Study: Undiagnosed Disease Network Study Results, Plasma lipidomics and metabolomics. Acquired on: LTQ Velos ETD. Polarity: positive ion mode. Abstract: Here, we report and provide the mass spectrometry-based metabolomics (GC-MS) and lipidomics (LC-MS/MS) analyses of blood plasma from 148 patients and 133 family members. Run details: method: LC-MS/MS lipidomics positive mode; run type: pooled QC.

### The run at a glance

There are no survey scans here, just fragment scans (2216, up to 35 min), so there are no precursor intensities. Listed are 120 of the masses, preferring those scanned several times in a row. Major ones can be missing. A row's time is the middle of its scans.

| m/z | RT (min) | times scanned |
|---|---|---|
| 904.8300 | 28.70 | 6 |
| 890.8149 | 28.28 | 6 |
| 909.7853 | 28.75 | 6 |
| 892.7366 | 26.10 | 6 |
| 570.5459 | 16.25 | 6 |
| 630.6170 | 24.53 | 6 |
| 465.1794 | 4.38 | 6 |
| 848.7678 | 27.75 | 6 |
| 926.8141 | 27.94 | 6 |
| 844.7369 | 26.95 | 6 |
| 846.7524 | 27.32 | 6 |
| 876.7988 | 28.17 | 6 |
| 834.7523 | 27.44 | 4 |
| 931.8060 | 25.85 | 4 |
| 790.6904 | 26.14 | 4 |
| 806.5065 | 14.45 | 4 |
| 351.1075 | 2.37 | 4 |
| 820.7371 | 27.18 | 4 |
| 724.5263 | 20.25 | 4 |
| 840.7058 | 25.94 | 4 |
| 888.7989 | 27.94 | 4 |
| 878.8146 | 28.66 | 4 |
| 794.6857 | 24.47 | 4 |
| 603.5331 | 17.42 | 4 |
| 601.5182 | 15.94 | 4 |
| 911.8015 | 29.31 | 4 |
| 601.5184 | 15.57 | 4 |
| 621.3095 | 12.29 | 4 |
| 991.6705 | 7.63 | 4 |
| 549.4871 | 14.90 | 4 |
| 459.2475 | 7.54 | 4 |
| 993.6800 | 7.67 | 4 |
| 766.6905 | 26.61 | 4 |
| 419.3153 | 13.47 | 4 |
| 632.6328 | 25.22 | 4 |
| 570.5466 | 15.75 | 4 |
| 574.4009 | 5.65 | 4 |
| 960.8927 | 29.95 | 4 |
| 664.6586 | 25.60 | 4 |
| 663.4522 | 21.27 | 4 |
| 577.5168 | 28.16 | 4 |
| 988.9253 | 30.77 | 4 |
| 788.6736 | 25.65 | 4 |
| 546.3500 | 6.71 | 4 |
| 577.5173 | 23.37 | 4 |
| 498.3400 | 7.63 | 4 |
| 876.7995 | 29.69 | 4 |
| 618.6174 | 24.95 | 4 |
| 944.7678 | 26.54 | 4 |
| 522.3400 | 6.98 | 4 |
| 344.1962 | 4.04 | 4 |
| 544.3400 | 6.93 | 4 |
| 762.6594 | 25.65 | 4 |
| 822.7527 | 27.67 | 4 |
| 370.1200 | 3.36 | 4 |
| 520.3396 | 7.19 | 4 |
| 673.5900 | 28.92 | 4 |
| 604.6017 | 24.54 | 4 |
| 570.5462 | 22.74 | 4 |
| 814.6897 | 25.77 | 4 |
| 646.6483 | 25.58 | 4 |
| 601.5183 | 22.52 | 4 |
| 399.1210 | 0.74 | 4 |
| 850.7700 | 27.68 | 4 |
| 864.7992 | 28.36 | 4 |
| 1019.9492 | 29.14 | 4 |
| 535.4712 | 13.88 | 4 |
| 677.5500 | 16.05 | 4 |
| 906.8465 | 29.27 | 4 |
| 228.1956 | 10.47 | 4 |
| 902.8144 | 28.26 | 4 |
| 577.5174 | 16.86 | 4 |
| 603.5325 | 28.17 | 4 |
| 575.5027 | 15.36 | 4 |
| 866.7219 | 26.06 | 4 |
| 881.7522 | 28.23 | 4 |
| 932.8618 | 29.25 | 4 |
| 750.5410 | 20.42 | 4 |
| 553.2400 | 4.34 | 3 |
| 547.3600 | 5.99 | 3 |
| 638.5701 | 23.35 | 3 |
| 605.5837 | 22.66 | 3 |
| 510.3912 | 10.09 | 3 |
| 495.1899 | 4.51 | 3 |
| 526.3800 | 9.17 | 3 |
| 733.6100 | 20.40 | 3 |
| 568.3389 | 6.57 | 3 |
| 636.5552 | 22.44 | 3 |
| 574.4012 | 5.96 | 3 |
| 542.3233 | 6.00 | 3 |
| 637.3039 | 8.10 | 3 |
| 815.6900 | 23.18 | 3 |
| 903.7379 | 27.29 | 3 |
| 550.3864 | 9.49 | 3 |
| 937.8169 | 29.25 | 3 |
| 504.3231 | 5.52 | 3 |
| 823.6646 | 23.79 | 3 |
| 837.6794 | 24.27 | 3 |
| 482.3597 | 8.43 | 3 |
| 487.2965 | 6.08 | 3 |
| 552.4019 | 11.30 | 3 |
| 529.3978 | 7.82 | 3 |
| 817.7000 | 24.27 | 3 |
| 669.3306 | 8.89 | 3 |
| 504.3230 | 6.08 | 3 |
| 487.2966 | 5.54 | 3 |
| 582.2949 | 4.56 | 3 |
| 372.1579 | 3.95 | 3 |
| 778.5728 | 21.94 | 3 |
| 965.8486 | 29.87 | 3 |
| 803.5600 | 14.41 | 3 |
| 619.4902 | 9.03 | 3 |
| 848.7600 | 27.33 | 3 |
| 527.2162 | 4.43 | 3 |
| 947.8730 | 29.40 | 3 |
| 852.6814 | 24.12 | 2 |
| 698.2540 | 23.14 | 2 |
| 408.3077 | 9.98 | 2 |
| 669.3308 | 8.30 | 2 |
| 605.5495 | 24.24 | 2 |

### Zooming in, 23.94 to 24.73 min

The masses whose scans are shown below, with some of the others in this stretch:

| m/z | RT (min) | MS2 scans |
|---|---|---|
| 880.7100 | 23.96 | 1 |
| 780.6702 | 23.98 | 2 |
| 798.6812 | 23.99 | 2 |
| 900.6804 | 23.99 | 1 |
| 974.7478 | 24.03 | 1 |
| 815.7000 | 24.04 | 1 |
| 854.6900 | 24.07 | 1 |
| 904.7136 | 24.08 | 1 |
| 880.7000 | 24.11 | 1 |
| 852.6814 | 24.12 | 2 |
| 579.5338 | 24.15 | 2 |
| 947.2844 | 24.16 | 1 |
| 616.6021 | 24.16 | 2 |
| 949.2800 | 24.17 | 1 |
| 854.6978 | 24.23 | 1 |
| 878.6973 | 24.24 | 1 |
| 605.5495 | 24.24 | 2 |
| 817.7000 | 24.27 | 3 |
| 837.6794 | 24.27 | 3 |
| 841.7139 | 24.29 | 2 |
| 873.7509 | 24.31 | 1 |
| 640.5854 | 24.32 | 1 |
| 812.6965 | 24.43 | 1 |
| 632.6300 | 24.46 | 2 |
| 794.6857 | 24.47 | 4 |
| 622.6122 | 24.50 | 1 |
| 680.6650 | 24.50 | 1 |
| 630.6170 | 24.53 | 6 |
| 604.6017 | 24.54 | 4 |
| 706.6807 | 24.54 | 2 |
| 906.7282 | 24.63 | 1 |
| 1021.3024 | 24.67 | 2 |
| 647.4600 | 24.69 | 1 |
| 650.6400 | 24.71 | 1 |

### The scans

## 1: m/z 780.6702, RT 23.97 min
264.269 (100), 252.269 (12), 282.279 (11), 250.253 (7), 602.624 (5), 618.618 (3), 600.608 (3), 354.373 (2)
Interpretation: Ion formula C47H90NO7+; adduct and structure open. Estimated probability 1.00. Class: Sphingolipids.
Peaks:
602.624: C41H80NO+
282.279: C18H36NO+
264.269: C18H34N+
252.269: C17H34N+
250.253: C17H32N+

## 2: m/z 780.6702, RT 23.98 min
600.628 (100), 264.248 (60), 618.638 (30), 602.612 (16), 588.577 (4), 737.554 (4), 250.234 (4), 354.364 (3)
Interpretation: Ion formula C47H90NO7+; adduct and structure open. A better scan would help confirm this.

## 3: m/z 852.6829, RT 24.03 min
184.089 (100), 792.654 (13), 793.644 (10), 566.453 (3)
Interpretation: Likely the lipid PC O-42:4 (C50H94NO7P, [M+H]+). A better scan would help confirm this. Estimated probability 0.73.
Peaks:
793.644: C48H90O6P+ loss of C2H5NO

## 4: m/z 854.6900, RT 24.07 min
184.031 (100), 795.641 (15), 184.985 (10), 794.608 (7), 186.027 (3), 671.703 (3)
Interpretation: A weak lead: PC O-42:4, C50H94NO7P, [M+H]+. What was isolated is the M+2 isotope of that ion. Estimated probability 0.51.

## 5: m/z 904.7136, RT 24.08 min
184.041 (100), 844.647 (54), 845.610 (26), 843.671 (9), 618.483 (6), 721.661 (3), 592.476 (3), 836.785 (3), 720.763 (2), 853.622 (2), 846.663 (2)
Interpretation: Best ion formula, uncertain: C54H99NO7P+. A better scan would help confirm this.

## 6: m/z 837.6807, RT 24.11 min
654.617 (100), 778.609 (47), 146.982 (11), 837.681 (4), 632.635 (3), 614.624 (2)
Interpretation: Likely the lipid SM 42:1;O2 (C47H95N2O6P, [M+Na]+). Estimated probability 0.83.
Peaks:
837.681: C47H95N2NaO6P+ precursor
778.609: C44H86NNaO6P+ loss of C3H9N
146.982: C2H5NaO4P+

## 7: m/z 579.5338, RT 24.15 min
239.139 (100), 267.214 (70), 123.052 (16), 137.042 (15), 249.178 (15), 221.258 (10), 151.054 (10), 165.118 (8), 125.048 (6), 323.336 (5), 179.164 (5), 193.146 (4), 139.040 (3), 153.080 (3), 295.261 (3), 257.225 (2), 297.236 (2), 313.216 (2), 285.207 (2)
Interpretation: Ion formula C37H71O4+; adduct and structure open. A better scan would help confirm this.

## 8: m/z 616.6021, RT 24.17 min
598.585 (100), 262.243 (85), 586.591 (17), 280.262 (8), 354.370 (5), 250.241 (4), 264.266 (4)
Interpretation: Ion formula C41H78NO2+; adduct and structure open. A better scan would help confirm this.

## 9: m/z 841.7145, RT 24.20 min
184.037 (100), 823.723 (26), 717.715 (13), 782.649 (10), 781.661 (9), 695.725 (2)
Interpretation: Likely the lipid SM 44:2;O2 (C49H97N2O6P, [M+H]+). A better scan would help confirm this. Estimated probability 0.75.
Peaks:
184.037: C4H11NO5P+

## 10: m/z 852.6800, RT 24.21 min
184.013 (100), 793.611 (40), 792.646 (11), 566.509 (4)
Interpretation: Best ion formula, uncertain: C50H95NO7P+. A better scan would help confirm this. Estimated probability 0.66.
Peaks:
793.611: C47H86O7P+ loss of C3H9N

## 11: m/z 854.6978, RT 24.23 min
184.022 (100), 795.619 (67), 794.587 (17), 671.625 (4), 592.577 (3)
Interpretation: Best ion formula, uncertain: C50H97NO7P+. A better scan would help confirm this. Some main peaks are unassigned, so the spectrum may be mixed.

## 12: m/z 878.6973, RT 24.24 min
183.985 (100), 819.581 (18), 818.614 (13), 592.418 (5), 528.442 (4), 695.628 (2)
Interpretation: Best ion formula, uncertain: C52H97NO7P+. A better scan would help confirm this. Some main peaks are unassigned, so the spectrum may be mixed.

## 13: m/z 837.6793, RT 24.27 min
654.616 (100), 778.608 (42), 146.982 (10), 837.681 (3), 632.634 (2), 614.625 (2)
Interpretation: Likely the lipid SM 42:1;O2 (C47H95N2O6P, [M+Na]+). Estimated probability 0.83.
Peaks:
837.681: C47H95N2NaO6P+ precursor
778.608: C44H86NNaO6P+ loss of C3H9N
146.982: C2H5NaO4P+

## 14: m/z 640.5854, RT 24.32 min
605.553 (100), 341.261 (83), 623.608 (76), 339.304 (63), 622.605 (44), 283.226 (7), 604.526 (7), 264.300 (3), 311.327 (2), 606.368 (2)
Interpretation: Ion formula C39H78NO5+; adduct and structure open. Some main peaks are unassigned, so the spectrum may be mixed.

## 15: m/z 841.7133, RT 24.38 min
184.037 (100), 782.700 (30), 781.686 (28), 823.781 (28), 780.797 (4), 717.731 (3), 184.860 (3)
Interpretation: C49H98N2O6P+; most likely C49H97N2O6P as [M+H]+. No structure assigned. Estimated probability 0.83.
Peaks:
781.686: C48H94O5P+ loss of CH4N2O
184.037: C4H11NO5P+

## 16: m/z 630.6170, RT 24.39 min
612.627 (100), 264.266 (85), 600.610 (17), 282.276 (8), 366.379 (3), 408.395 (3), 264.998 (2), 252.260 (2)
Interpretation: Best ion formula, uncertain: C42H80NO2+.

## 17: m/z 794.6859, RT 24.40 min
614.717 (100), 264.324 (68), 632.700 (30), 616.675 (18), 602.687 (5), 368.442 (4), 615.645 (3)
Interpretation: Ion formula C48H92NO7+; adduct and structure open. A better scan would help confirm this. Some main peaks are unassigned, so the spectrum may be mixed.

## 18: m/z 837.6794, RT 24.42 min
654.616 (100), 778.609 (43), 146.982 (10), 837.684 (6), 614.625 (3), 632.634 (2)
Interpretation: Likely the lipid SM 42:1;O2 (C47H95N2O6P, [M+Na]+). Estimated probability 0.83.
Peaks:
837.684: C47H95N2NaO6P+ precursor
778.609: C44H86NNaO6P+ loss of C3H9N
146.982: C2H5NaO4P+

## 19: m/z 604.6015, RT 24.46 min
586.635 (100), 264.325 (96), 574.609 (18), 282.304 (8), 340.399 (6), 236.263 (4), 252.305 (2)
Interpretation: Best ion formula, uncertain: C40H78NO2+. A better scan would help confirm this. Some main peaks are unassigned, so the spectrum may be mixed.

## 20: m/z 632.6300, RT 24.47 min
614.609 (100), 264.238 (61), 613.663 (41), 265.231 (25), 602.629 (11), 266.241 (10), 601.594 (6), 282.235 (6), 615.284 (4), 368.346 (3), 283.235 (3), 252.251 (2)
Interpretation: Ion formula C42H82NO2+; adduct and structure open. A better scan would help confirm this. Some main peaks are unassigned, so the spectrum may be mixed.

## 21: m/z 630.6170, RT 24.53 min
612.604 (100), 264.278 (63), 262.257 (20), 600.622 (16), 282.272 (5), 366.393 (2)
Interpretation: Best ion formula, uncertain: C42H80NO2+. A better scan would help confirm this.

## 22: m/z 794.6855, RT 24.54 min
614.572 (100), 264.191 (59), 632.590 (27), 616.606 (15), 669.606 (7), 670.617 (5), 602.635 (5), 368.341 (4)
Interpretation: C48H92NO7+; most likely C48H93NO8 as [M+H-H2O]+. No structure assigned. Estimated probability 0.92. Class: Sphingolipids. A better scan would help confirm this.
Peaks:
632.590: C45H76O+•
614.572: C37H76NO5+

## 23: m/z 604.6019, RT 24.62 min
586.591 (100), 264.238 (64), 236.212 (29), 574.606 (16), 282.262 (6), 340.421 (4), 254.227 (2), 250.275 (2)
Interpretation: Best ion formula, uncertain: C40H78NO2+. Estimated probability 0.66.
Peaks:
586.591: C40H76NO+ loss of H2O

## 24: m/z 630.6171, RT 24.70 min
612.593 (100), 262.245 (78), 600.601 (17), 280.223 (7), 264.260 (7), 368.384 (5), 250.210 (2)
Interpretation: Best ion formula, uncertain: C42H80NO2+. A better scan would help confirm this. Some main peaks are unassigned, so the spectrum may be mixed.

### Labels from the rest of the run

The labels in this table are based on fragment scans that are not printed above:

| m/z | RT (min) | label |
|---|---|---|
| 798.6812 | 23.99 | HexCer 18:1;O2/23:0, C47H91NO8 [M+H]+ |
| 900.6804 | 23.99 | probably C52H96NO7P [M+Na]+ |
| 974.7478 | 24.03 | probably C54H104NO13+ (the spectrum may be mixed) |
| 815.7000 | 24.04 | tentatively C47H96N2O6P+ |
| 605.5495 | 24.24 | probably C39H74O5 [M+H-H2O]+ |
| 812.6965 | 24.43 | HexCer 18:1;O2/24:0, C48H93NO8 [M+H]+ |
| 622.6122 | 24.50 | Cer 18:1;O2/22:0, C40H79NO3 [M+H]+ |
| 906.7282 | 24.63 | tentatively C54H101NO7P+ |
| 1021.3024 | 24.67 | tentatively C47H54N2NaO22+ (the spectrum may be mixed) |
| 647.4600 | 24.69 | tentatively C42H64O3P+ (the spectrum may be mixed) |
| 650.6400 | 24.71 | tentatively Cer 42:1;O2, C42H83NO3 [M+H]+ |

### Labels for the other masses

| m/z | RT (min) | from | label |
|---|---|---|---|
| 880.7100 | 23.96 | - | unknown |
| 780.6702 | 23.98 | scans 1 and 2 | C47H90NO7+ |
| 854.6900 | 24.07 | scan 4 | perhaps an isotope peak of C50H95NO7P+ |
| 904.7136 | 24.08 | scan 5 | tentatively C54H99NO7P+ |
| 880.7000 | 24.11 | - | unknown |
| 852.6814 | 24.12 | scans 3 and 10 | likely PC O-42:4, C50H94NO7P [M+H]+ |
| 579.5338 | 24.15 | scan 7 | probably C37H71O4+ |
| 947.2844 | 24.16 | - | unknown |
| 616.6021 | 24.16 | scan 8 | probably C41H78NO2+ |
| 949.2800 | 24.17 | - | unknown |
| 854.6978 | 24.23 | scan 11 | tentatively C50H97NO7P+ (the spectrum may be mixed) |
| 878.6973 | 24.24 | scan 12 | tentatively C52H97NO7P+ (the spectrum may be mixed) |
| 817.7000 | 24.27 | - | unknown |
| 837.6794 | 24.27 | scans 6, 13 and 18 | likely SM 42:1;O2, C47H95N2O6P [M+Na]+ |
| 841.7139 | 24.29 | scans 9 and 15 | likely SM 44:2;O2, C49H97N2O6P [M+H]+ |
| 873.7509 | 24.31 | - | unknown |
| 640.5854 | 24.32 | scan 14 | probably C39H78NO5+ (the spectrum may be mixed) |
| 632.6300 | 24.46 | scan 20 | probably C42H82NO2+ (the spectrum may be mixed) |
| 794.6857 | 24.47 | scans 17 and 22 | probably C48H93NO8 [M+H-H2O]+ |
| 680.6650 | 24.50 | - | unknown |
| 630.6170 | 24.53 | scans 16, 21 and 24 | tentatively C42H80NO2+ |
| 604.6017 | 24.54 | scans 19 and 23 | tentatively C40H78NO2+ (the spectrum may be mixed) |
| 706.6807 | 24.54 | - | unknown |